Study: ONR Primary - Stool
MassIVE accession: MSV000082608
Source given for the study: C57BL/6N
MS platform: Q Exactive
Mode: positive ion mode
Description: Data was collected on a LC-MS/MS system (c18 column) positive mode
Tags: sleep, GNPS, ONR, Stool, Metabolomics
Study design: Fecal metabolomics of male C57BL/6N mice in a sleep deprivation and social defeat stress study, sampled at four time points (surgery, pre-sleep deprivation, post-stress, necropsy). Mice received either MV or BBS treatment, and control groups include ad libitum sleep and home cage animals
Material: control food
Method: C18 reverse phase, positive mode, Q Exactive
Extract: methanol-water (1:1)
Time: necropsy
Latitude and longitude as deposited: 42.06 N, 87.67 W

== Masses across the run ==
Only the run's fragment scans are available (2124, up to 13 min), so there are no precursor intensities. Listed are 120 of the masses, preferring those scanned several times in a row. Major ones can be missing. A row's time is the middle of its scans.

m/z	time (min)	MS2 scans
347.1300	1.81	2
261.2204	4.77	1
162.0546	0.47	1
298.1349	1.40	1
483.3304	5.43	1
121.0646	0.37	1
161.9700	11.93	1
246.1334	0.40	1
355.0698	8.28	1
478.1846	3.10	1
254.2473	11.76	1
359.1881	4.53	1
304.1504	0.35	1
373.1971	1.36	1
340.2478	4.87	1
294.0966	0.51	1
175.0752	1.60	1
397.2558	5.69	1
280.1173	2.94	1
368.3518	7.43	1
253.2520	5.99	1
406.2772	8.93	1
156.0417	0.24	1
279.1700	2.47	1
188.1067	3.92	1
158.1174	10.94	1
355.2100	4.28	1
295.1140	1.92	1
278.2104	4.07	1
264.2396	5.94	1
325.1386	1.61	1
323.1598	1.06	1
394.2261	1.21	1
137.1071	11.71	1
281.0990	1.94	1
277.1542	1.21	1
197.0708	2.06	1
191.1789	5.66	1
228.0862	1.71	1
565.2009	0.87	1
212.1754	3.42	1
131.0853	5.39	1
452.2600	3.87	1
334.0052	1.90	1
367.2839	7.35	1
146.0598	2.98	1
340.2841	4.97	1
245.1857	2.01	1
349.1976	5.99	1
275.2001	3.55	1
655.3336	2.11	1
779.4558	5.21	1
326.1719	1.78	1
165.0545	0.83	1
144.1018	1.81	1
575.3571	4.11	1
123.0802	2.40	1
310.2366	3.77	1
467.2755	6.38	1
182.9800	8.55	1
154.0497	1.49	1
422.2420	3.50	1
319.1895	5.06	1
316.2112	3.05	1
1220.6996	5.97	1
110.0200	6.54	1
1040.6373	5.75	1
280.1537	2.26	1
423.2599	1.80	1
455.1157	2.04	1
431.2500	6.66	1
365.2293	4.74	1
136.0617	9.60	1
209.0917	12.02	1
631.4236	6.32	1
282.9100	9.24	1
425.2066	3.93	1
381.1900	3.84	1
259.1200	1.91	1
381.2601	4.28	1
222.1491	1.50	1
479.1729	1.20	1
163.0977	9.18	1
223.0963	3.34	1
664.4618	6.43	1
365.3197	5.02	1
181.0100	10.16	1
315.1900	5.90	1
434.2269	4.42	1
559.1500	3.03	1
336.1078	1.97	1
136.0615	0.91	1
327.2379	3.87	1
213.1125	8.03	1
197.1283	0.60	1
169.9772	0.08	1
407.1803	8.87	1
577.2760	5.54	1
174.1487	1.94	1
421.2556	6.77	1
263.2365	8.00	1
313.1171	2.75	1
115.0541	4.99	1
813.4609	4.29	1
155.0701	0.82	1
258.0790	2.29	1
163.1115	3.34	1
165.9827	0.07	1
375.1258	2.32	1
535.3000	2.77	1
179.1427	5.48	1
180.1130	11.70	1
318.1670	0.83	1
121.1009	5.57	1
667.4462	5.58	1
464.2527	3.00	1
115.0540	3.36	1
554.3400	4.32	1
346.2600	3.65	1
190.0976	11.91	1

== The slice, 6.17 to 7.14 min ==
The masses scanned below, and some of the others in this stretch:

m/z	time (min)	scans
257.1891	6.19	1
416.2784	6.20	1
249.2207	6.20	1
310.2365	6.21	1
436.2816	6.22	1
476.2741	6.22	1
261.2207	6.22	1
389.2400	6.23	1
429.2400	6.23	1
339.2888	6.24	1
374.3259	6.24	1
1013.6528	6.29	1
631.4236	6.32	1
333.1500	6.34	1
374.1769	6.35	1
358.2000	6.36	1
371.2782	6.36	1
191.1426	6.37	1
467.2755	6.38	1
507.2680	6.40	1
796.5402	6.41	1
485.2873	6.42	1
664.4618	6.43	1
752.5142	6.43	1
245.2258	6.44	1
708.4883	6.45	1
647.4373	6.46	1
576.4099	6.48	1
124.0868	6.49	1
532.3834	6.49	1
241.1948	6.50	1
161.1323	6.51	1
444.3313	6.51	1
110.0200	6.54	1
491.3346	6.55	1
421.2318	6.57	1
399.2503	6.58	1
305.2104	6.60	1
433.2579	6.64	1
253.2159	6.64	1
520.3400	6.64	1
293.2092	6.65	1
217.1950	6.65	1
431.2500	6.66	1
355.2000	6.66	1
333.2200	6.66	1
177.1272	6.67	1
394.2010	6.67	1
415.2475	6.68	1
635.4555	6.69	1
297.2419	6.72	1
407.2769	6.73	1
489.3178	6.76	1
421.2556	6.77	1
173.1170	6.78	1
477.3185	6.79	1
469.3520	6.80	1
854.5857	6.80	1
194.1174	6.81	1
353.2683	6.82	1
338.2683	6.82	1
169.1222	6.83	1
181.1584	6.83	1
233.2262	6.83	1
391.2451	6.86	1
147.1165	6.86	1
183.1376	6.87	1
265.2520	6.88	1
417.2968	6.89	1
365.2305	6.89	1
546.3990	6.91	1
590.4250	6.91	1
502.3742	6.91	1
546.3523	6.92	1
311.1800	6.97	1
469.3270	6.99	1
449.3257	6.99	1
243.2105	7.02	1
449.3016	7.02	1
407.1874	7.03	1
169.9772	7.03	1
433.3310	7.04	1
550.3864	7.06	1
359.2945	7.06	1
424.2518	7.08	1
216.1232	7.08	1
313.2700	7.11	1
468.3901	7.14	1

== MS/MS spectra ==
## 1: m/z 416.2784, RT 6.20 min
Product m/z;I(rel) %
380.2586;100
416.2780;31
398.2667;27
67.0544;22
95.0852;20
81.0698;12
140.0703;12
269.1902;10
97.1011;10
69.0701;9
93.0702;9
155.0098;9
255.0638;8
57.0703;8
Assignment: Composition C25H38NO4+; not identified further.
Peaks:
- 57.0703 = C4H9+
- 67.0544 = C5H7+
- 69.0701 = C5H9+
- 81.0698 = C6H9+
- 93.0702 = C7H9+
- 95.0852 = C7H11+
- 97.1011 = C7H13+
- 140.0703 = C7H10NO2+
- 269.1902 = C19H25O+
- 380.2586 = C25H34NO2+
- 416.2780 = C25H38NO4+ precursor
Chance of each structure for C25H37NO4 [M+H]+:
- 0.07 CC=C(C)C1C=CC2CC(C)CC(C)C2C1C(O)=C1C(=O)NC(CC(C)(C)O)C1=O
- 0.04 Phomacin C, CC1=CC2C=C(C)C(C)C3C(CC(C)C)NC(=O)C23C(=O)C=CC(O)CC(CO)C1
- 0.89 none of these

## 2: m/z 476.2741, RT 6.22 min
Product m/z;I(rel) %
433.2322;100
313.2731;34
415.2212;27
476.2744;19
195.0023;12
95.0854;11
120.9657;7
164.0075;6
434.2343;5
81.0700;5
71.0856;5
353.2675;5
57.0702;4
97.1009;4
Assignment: C21H44NO7P, seen as [M+Na]+: LPE 16:0. The spectrum gives chain length, not branching or attachment site.
Peaks:
- 57.0702 = C4H9+
- 71.0856 = C5H11+
- 81.0700 = C6H9+
- 95.0854 = C7H11+
- 97.1009 = C7H13+
- 164.0075 = C2H8NNaO4P+
- 195.0023 = C3H9NaO6P+
- 313.2731 = C19H37O3+
- 415.2212 = C19H37NaO6P+
- 433.2322 = C19H39NaO7P+
- 476.2744 = C21H44NNaO7P+ precursor

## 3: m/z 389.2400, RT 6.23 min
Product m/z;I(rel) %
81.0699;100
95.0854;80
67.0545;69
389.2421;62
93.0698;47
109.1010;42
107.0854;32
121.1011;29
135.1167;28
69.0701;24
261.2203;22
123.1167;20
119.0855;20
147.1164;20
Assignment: Fragments with one fitting formula: 147.1164 C11H15+, 135.1167 C10H15+, 123.1167 C9H15+, 121.1011 C9H13+, 119.0855 C9H11+, 109.1010 C8H13+, 107.0854 C8H11+, 95.0854 C7H11+, 93.0698 C7H9+, 81.0699 C6H9+, 69.0701 C5H9+, 67.0545 C5H7+. No confident formula. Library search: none.

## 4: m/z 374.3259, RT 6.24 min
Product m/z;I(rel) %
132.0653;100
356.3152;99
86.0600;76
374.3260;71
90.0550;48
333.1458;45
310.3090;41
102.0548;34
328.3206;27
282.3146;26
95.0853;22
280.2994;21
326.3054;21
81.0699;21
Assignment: C21H44NO4+; most likely C21H43NO4 as [M+H]+. No structure assigned. Likely class: Carboxylic acids and derivatives.
Peaks:
- 81.0699 = C6H9+
- 86.0600 = C4H8NO+
- 90.0550 = C3H8NO2+
- 95.0853 = C7H11+
- 102.0548 = C4H8NO2+
- 132.0653 = C5H10NO3+
- 280.2994 = C19H38N+
- 282.3146 = C19H40N+
- 310.3090 = C20H40NO+
- 326.3054 = C20H40NO2+
- 328.3206 = C20H42NO2+
- 356.3152 = C21H42NO3+
- 374.3260 = C21H44NO4+ precursor
Chance of each structure for C21H43NO4 [M+H]+:
- 0.20 CCCCCCCCCCCCCCCC(O)C(CO)NC(C)C(=O)O (in silico)
- 0.80 none of these

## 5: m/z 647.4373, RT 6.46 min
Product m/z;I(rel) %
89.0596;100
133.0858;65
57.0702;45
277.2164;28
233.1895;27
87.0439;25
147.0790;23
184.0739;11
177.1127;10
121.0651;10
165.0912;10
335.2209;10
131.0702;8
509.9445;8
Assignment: C34H63O11+; most likely C34H62O11 as [M+H]+. No structure assigned.
Peaks:
- 57.0702 = C4H9+
- 87.0439 = C4H7O2+
- 89.0596 = C4H9O2+
- 121.0651 = C8H9O+
- 131.0702 = C6H11O3+
- 133.0858 = C6H13O3+
- 165.0912 = C10H13O2+
- 177.1127 = C8H17O4+
- 233.1895 = C16H25O+
- 277.2164 = C18H29O2+
- 335.2209 = C20H31O4+
Chance of each structure for C34H62O11 [M+H]+:
- 0.46 Oxtoxynol-10, CC(C)(C)CC(C)(C)c1ccc(OCCOCCOCCOCCOCCOCCOCCOCCOCCOCCO)cc1
- 0.54 none of these

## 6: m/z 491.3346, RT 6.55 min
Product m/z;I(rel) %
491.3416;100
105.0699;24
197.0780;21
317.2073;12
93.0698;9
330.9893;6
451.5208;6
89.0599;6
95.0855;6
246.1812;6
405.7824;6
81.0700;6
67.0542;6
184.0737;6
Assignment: Fragments with one fitting formula: 105.0699 C8H9+, 95.0855 C7H11+, 93.0698 C7H9+, 89.0599 C4H9O2+, 81.0700 C6H9+, 67.0542 C5H7+. Commonly read as 89.0599 (polyethylene glycol unit), though other structures fit. No confident formula. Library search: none.

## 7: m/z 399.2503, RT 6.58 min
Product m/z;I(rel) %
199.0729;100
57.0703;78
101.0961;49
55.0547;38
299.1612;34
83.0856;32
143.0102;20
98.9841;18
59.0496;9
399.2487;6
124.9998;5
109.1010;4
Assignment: [M+H]+ of C18H39O7P: Tri(butoxyethyl)phosphate, CCCCOCCOP(=O)(OCCOCCCC)OCCOCCCC. Likely class: Organic phosphoric acids and derivatives.
Peaks:
- 55.0547 = C4H7+
- 57.0703 = C4H9+ from *CCCC
- 59.0496 = C3H7O+
- 83.0856 = C6H11+
- 98.9841 = H4O4P+
- 101.0961 = C6H13O+ from *CCOCCCC
- 109.1010 = C8H13+
- 124.9998 = C2H6O4P+
- 143.0102 = C2H8O5P+
- 199.0729 = C6H16O5P+
- 299.1612 = C12H28O6P+ from *OP(=O)(OCCOCCCC)OCCOCCCC
- 399.2487 = C18H40O7P+ precursor
Chance of each structure for C18H39O7P [M+H]+:
- 0.97 Tri(butoxyethyl)phosphate, CCCCOCCOP(=O)(OCCOCCCC)OCCOCCCC
- 0.03 none of these

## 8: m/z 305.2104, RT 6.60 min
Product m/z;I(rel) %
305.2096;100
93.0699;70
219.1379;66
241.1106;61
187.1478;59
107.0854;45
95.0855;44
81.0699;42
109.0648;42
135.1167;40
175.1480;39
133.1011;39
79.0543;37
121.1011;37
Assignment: Composition C19H29O3+; not identified further.
Peaks:
- 79.0543 = C6H7+
- 81.0699 = C6H9+
- 93.0699 = C7H9+
- 95.0855 = C7H11+
- 107.0854 = C8H11+
- 109.0648 = C7H9O+
- 121.1011 = C9H13+
- 133.1011 = C10H13+
- 135.1167 = C10H15+
- 175.1480 = C13H19+
- 187.1478 = C14H19+
- 219.1379 = C14H19O2+
- 305.2096 = C19H29O3+ precursor

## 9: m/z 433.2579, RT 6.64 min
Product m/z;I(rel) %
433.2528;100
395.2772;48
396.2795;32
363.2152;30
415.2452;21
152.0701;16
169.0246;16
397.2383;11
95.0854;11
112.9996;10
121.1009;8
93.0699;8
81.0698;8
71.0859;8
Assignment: Precursor loses 2 H2O to 397.2383. Fragments with one fitting formula: 169.0246 C6H5N2O4+, 152.0701 C8H10NO2+, 121.1009 C9H13+, 95.0854 C7H11+, 93.0699 C7H9+, 81.0698 C6H9+, 71.0859 C5H11+. No confident formula. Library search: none.

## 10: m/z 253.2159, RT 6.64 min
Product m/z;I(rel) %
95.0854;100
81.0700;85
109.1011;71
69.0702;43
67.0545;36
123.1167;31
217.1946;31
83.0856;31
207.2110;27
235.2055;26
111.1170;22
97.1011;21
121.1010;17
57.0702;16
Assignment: Composition C16H29O2+; not identified further. Likely class: Fatty Acyls.
Peaks:
- 57.0702 = C4H9+
- 67.0545 = C5H7+
- 69.0702 = C5H9+
- 81.0700 = C6H9+
- 83.0856 = C6H11+
- 95.0854 = C7H11+
- 97.1011 = C7H13+
- 109.1011 = C8H13+
- 111.1170 = C8H15+
- 121.1010 = C9H13+
- 123.1167 = C9H15+
- 207.2110 = C15H27+
- 217.1946 = C16H25+
- 235.2055 = C16H27O+

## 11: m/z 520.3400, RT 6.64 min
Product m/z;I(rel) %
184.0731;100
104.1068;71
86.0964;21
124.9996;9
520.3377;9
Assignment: [M+H]+ of LPC 18:2, C26H50NO7P (rule-based lipid annotation).
Peaks:
- 86.0964 = C5H12N+
- 104.1068 = C5H14NO+
- 124.9996 = C2H6O4P+
- 184.0731 = C5H15NO4P+
- 520.3377 = C26H51NO7P+ precursor

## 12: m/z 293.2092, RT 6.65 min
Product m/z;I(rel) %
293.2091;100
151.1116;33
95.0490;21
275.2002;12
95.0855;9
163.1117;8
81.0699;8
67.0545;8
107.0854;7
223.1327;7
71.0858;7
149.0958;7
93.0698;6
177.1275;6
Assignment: Composition C18H29O3+; not identified further.
Peaks:
- 67.0545 = C5H7+
- 71.0858 = C5H11+
- 81.0699 = C6H9+
- 93.0698 = C7H9+
- 95.0490 = C6H7O+
- 95.0855 = C7H11+
- 107.0854 = C8H11+
- 149.0958 = C10H13O+
- 151.1116 = C10H15O+
- 163.1117 = C11H15O+
- 177.1275 = C12H17O+
- 223.1327 = C13H19O3+
- 275.2002 = C18H27O2+
- 293.2091 = C18H29O3+ precursor

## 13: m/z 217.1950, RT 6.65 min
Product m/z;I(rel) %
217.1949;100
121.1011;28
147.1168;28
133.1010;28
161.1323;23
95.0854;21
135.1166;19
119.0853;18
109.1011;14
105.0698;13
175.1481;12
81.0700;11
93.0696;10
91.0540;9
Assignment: Composition C16H25+; not identified further.
Peaks:
- 81.0700 = C6H9+
- 91.0540 = C7H7+
- 93.0696 = C7H9+
- 95.0854 = C7H11+
- 105.0698 = C8H9+
- 109.1011 = C8H13+
- 119.0853 = C9H11+
- 121.1011 = C9H13+
- 133.1010 = C10H13+
- 135.1166 = C10H15+
- 147.1168 = C11H15+
- 161.1323 = C12H17+
- 175.1481 = C13H19+
- 217.1949 = C16H25+ precursor

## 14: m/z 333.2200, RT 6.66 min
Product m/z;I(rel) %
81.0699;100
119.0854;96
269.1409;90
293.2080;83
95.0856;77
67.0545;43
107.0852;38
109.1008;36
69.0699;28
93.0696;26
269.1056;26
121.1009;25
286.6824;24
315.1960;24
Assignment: Fragments with one fitting formula: 121.1009 C9H13+, 119.0854 C9H11+, 109.1008 C8H13+, 107.0852 C8H11+, 95.0856 C7H11+, 93.0696 C7H9+, 81.0699 C6H9+, 69.0699 C5H9+, 67.0545 C5H7+. No confident formula. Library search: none.

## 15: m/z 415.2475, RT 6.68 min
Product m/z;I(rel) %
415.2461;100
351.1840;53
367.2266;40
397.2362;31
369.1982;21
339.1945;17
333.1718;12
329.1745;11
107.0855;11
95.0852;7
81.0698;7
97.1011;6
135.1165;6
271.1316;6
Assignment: Best ion formula, uncertain: C25H35O5+. This ion alone may not settle the call.
Peaks:
- 81.0698 = C6H9+
- 95.0852 = C7H11+
- 97.1011 = C7H13+
- 107.0855 = C8H11+
- 135.1165 = C10H15+
- 271.1316 = C17H19O3+
- 329.1745 = C20H25O4+
- 339.1945 = C22H27O3+
- 367.2266 = C24H31O3+
- 397.2362 = C25H33O4+
- 415.2461 = C25H35O5+ precursor

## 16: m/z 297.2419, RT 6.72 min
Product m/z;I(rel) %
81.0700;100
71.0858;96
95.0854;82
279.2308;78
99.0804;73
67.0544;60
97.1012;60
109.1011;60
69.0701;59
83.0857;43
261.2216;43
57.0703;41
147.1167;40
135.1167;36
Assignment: Composition C18H33O3+; not identified further.
Peaks:
- 57.0703 = C4H9+
- 67.0544 = C5H7+
- 69.0701 = C5H9+
- 71.0858 = C5H11+
- 81.0700 = C6H9+
- 83.0857 = C6H11+
- 95.0854 = C7H11+
- 97.1012 = C7H13+
- 99.0804 = C6H11O+
- 109.1011 = C8H13+
- 135.1167 = C10H15+
- 147.1167 = C11H15+
- 261.2216 = C18H29O+
- 279.2308 = C18H31O2+

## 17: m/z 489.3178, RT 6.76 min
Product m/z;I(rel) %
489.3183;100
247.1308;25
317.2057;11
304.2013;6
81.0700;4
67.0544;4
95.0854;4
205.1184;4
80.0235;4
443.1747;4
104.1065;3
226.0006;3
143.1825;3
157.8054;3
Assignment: Fragments with one fitting formula: 104.1065 C5H14NO+, 95.0854 C7H11+, 81.0700 C6H9+, 67.0544 C5H7+. No confident formula. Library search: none.

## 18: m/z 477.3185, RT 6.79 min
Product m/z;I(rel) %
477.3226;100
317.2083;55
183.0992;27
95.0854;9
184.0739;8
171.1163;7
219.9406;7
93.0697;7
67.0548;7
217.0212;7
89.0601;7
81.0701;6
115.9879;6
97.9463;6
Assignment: Fragments with one fitting formula: 171.1163 C13H15+, 95.0854 C7H11+, 93.0697 C7H9+, 89.0601 C4H9O2+, 81.0701 C6H9+. No confident formula. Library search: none.

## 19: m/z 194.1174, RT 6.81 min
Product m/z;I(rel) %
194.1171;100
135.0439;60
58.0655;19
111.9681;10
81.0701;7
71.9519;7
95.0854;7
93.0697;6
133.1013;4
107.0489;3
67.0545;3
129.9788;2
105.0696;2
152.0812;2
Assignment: Composition C11H16NO2+; not identified further.
Peaks:
- 58.0655 = C3H8N+
- 67.0545 = C5H7+
- 81.0701 = C6H9+
- 93.0697 = C7H9+
- 95.0854 = C7H11+
- 107.0489 = C7H7O+
- 133.1013 = C10H13+
- 135.0439 = C8H7O2+
- 194.1171 = C11H16NO2+ precursor

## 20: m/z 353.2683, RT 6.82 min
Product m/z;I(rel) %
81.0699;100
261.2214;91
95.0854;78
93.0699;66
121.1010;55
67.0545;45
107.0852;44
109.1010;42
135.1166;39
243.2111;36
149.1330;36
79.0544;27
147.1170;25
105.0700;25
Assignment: [M+H]+ of MG 18:3, C21H36O4.
Peaks:
- 67.0545 = C5H7+
- 79.0544 = C6H7+
- 81.0699 = C6H9+
- 93.0699 = C7H9+
- 95.0854 = C7H11+
- 105.0700 = C8H9+
- 107.0852 = C8H11+
- 109.1010 = C8H13+
- 121.1010 = C9H13+
- 135.1166 = C10H15+
- 147.1170 = C11H15+
- 149.1330 = C11H17+
- 243.2111 = C18H27+
- 261.2214 = C18H29O+

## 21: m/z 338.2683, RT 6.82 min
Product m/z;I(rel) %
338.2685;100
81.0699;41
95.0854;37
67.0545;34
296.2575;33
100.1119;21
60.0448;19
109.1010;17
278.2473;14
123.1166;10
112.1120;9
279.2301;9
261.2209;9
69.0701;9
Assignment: Composition C20H36NO3+; not identified further.
Peaks:
- 60.0448 = C2H6NO+
- 67.0545 = C5H7+
- 69.0701 = C5H9+
- 81.0699 = C6H9+
- 95.0854 = C7H11+
- 100.1119 = C6H14N+
- 109.1010 = C8H13+
- 112.1120 = C7H14N+
- 123.1166 = C9H15+
- 261.2209 = C18H29O+
- 278.2473 = C18H32NO+
- 296.2575 = C18H34NO2+
- 338.2685 = C20H36NO3+ precursor

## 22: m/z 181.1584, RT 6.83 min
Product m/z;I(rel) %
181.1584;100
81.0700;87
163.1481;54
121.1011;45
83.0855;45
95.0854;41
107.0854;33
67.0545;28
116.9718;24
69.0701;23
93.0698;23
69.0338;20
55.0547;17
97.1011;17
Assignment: Composition C12H21O+; not identified further.
Peaks:
- 55.0547 = C4H7+
- 67.0545 = C5H7+
- 69.0338 = C4H5O+
- 69.0701 = C5H9+
- 81.0700 = C6H9+
- 83.0855 = C6H11+
- 93.0698 = C7H9+
- 95.0854 = C7H11+
- 97.1011 = C7H13+
- 107.0854 = C8H11+
- 121.1011 = C9H13+
- 163.1481 = C12H19+
- 181.1584 = C12H21O+ precursor

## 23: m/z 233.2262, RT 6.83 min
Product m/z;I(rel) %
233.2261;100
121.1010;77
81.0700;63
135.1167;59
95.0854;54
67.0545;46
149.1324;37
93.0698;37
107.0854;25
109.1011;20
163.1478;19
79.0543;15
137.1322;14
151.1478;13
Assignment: Composition C17H29+; not identified further.
Peaks:
- 67.0545 = C5H7+
- 79.0543 = C6H7+
- 81.0700 = C6H9+
- 93.0698 = C7H9+
- 95.0854 = C7H11+
- 107.0854 = C8H11+
- 109.1011 = C8H13+
- 121.1010 = C9H13+
- 135.1167 = C10H15+
- 137.1322 = C10H17+
- 149.1324 = C11H17+
- 151.1478 = C11H19+
- 163.1478 = C12H19+
- 233.2261 = C17H29+ precursor

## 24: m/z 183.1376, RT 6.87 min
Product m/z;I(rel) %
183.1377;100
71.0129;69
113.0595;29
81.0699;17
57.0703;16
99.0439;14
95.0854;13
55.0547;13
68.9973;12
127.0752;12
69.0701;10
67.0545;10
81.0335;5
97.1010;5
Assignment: Composition C11H19O2+; not identified further.
Peaks:
- 55.0547 = C4H7+
- 57.0703 = C4H9+
- 67.0545 = C5H7+
- 68.9973 = C3HO2+
- 69.0701 = C5H9+
- 71.0129 = C3H3O2+
- 81.0335 = C5H5O+
- 81.0699 = C6H9+
- 95.0854 = C7H11+
- 97.1010 = C7H13+
- 99.0439 = C5H7O2+
- 113.0595 = C6H9O2+
- 127.0752 = C7H11O2+
- 183.1377 = C11H19O2+ precursor

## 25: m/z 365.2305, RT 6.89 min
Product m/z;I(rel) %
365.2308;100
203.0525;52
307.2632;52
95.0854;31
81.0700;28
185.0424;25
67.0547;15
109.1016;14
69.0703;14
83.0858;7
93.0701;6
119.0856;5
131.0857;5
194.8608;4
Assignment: Fragments with one fitting formula: 131.0857 C10H11+, 119.0856 C9H11+, 109.1016 C8H13+, 95.0854 C7H11+, 93.0701 C7H9+, 83.0858 C6H11+, 81.0700 C6H9+, 69.0703 C5H9+, 67.0547 C5H7+. No confident formula. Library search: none.

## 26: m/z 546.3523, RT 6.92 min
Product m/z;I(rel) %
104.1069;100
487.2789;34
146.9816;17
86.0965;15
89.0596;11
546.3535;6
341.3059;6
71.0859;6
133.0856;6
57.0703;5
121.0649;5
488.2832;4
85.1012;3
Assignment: [M+Na]+ of LPC 18:0, C26H54NO7P; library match, given at the level the spectrum supports. Class: lysophosphatidylcholine.
Peaks:
- 57.0703 = C4H9+
- 71.0859 = C5H11+
- 85.1012 = C6H13+
- 86.0965 = C5H12N+
- 104.1069 = C5H14NO+
- 146.9816 = C2H5NaO4P+
- 341.3059 = C21H41O3+
- 487.2789 = C23H45NaO7P+
- 546.3535 = C26H54NNaO7P+ precursor

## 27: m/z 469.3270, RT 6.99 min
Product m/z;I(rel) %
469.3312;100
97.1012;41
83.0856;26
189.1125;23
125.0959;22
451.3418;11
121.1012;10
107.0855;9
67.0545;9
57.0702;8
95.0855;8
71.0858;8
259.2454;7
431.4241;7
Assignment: Fragments with one fitting formula: 125.0959 C8H13O+, 121.1012 C9H13+, 107.0855 C8H11+, 97.1012 C7H13+, 95.0855 C7H11+, 83.0856 C6H11+, 71.0858 C5H11+, 67.0545 C5H7+, 57.0702 C4H9+. Formula candidates: C25H45N2O6+, score 0.24. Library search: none.

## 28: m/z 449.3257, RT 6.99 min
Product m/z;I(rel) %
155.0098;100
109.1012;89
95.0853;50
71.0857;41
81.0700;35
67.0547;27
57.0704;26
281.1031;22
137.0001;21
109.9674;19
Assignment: Best ion formula, uncertain: C27H45O5+. This ion alone may not settle the call.
Peaks:
- 57.0704 = C4H9+
- 67.0547 = C5H7+
- 71.0857 = C5H11+
- 81.0700 = C6H9+
- 95.0853 = C7H11+
- 109.1012 = C8H13+

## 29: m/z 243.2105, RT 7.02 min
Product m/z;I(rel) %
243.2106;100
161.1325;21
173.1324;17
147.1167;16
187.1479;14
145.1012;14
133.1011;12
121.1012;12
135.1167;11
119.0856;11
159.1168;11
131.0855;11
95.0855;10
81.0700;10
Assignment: Composition C18H27+; not identified further.
Peaks:
- 81.0700 = C6H9+
- 95.0855 = C7H11+
- 119.0856 = C9H11+
- 121.1012 = C9H13+
- 131.0855 = C10H11+
- 133.1011 = C10H13+
- 135.1167 = C10H15+
- 145.1012 = C11H13+
- 147.1167 = C11H15+
- 159.1168 = C12H15+
- 161.1325 = C12H17+
- 173.1324 = C13H17+
- 187.1479 = C14H19+
- 243.2106 = C18H27+ precursor

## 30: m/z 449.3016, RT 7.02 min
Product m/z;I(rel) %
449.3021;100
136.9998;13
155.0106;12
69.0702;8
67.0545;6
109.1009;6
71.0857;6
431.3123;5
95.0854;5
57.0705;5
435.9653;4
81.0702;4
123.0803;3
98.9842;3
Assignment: Best ion formula, uncertain: C23H46O6P+. This ion alone may not settle the call.
Peaks:
- 57.0705 = C4H9+
- 67.0545 = C5H7+
- 69.0702 = C5H9+
- 71.0857 = C5H11+
- 81.0702 = C6H9+
- 95.0854 = C7H11+
- 98.9842 = H4O4P+
- 109.1009 = C8H13+
- 123.0803 = C8H11O+
- 136.9998 = C3H6O4P+
- 155.0106 = C3H8O5P+
- 449.3021 = C23H46O6P+ precursor

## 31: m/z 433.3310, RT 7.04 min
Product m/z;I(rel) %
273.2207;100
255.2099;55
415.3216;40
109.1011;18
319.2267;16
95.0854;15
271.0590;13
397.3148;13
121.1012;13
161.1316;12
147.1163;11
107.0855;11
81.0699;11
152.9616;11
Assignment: Composition C27H45O4+; not identified further.
Peaks:
- 81.0699 = C6H9+
- 95.0854 = C7H11+
- 107.0855 = C8H11+
- 109.1011 = C8H13+
- 121.1012 = C9H13+
- 147.1163 = C11H15+
- 161.1316 = C12H17+
- 255.2099 = C19H27+
- 273.2207 = C19H29O+
- 319.2267 = C20H31O3+
- 415.3216 = C27H43O3+

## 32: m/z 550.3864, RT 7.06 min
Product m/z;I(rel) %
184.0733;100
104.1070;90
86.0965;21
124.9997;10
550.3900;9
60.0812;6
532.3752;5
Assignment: Level 3: LPC 20:1 | C28H56NO7P | [M+H]+. Double-bond position and branching are not determined.
Peaks:
- 60.0812 = C3H10N+
- 86.0965 = C5H12N+
- 104.1070 = C5H14NO+
- 124.9997 = C2H6O4P+
- 184.0733 = C5H15NO4P+
- 532.3752 = C28H55NO6P+
- 550.3900 = C28H57NO7P+ precursor

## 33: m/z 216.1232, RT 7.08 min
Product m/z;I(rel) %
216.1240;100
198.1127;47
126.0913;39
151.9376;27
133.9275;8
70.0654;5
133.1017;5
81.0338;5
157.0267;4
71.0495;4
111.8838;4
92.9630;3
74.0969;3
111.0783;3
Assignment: Best ion formula, uncertain: C10H18NO4+.
Peaks:
- 70.0654 = C4H8N+
- 71.0495 = C4H7O+
- 74.0969 = C4H12N+
- 81.0338 = C5H5O+
- 126.0913 = C7H12NO+
- 198.1127 = C10H16NO3+
- 216.1240 = C10H18NO4+ precursor

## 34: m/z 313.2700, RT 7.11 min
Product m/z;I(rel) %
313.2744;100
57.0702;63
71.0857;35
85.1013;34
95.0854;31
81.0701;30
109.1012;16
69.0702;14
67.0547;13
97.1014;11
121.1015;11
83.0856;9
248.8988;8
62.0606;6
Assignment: Fragments with one fitting formula: 109.1012 C8H13+, 97.1014 C7H13+, 95.0854 C7H11+, 85.1013 C6H13+, 83.0856 C6H11+, 81.0701 C6H9+, 71.0857 C5H11+, 69.0702 C5H9+, 67.0547 C5H7+, 57.0702 C4H9+. No confident formula. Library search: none.

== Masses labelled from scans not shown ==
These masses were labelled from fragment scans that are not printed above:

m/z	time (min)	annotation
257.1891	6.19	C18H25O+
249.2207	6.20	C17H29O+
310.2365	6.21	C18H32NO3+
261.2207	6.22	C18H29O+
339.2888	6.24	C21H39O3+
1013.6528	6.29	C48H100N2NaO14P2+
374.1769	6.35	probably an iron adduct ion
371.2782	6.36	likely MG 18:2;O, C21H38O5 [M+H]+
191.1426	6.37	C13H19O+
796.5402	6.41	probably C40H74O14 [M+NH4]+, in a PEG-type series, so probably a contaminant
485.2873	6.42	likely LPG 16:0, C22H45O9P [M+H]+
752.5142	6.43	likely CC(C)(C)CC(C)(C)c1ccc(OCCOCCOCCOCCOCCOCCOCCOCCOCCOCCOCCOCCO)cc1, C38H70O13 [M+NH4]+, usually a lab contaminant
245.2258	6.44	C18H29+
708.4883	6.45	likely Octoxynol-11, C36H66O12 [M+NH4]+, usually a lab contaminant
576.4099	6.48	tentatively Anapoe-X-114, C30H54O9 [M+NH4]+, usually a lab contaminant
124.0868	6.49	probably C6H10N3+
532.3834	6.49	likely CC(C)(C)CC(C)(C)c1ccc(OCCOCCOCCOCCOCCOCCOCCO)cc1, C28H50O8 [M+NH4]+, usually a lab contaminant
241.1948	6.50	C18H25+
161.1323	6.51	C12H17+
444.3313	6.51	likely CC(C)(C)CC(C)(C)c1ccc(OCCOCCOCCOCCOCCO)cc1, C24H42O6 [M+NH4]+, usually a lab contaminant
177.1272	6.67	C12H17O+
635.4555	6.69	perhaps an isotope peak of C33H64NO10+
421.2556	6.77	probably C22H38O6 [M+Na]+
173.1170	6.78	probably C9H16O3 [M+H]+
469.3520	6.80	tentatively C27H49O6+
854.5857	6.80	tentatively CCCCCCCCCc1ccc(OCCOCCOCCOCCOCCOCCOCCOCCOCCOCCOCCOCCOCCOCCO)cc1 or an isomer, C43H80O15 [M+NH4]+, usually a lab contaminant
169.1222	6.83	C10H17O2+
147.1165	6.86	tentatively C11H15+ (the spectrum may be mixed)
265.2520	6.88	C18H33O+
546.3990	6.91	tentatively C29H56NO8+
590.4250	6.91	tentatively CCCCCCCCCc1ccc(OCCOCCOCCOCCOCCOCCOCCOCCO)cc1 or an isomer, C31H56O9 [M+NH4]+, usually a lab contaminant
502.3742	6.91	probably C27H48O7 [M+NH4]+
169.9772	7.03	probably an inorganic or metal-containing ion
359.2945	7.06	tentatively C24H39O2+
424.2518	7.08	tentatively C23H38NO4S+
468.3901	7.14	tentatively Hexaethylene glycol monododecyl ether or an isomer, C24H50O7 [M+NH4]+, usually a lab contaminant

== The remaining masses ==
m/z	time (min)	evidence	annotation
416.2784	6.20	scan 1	C25H38NO4+
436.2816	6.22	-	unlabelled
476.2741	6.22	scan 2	putatively LPE 16:0, C21H44NO7P [M+Na]+
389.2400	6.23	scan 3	unlabelled
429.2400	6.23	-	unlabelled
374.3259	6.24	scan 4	probably C21H43NO4 [M+H]+
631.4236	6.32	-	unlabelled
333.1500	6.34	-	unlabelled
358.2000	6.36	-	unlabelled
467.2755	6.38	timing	probably [M+H-H2O]+ of the molecule that gives 485.2873 (likely LPG 16:0)
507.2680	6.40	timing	probably [M+Na]+ of the molecule that gives 485.2873 (likely LPG 16:0)
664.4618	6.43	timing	probably [M+NH4]+ of the molecule that gives 647.4373 (C34H62O11)
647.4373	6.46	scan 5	probably C34H62O11 [M+H]+
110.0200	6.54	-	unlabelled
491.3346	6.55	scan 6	unlabelled
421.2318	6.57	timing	probably [M+Na]+ of the molecule that gives 399.2503 (Tri(butoxyethyl)phosphate), usually a lab contaminant
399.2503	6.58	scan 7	Tri(butoxyethyl)phosphate, C18H39O7P [M+H]+, usually a lab contaminant
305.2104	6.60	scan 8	C19H29O3+
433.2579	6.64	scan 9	unlabelled
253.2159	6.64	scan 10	C16H29O2+
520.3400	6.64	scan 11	LPC 18:2, C26H50NO7P [M+H]+
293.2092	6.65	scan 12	C18H29O3+
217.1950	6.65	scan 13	C16H25+
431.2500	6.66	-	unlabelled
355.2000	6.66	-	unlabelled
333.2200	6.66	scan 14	unlabelled
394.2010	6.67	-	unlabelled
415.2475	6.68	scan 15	tentatively C25H35O5+
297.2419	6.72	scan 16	C18H33O3+
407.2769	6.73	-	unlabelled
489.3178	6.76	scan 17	unlabelled
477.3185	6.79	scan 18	unlabelled
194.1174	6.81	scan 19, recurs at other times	C11H16NO2+ (perhaps background, or a peak's tail)
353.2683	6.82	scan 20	MG 18:3, C21H36O4 [M+H]+
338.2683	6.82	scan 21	C20H36NO3+
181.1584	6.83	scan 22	C12H21O+
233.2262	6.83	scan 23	C17H29+
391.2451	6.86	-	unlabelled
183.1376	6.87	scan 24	C11H19O2+
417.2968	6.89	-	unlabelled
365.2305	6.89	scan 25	unlabelled
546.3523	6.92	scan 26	putatively LPC 18:0, C26H54NO7P [M+Na]+
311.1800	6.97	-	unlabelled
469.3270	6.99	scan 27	unlabelled
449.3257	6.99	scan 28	tentatively C27H45O5+
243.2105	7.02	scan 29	C18H27+
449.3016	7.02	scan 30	tentatively C23H46O6P+
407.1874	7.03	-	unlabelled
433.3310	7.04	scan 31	C27H45O4+
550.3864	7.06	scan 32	LPC 20:1, C28H56NO7P [M+H]+
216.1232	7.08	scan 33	tentatively C10H18NO4+
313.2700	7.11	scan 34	unlabelled

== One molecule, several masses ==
- At 6.42 min, 3 masses probably come from one molecule, likely LPG 16:0 (C22H45O9P): 485.2873 [M+H]+, 507.2680 [M+Na]+ and 467.2755 [M+H-H2O]+.
- At 6.46 min, 2 masses probably come from one molecule, C34H62O11: 647.4373 [M+H]+ and 664.4618 [M+NH4]+.
- At 6.58 min, 2 masses probably come from one molecule, Tri(butoxyethyl)phosphate (C18H39O7P), usually a lab contaminant: 399.2503 [M+H]+ and 421.2318 [M+Na]+.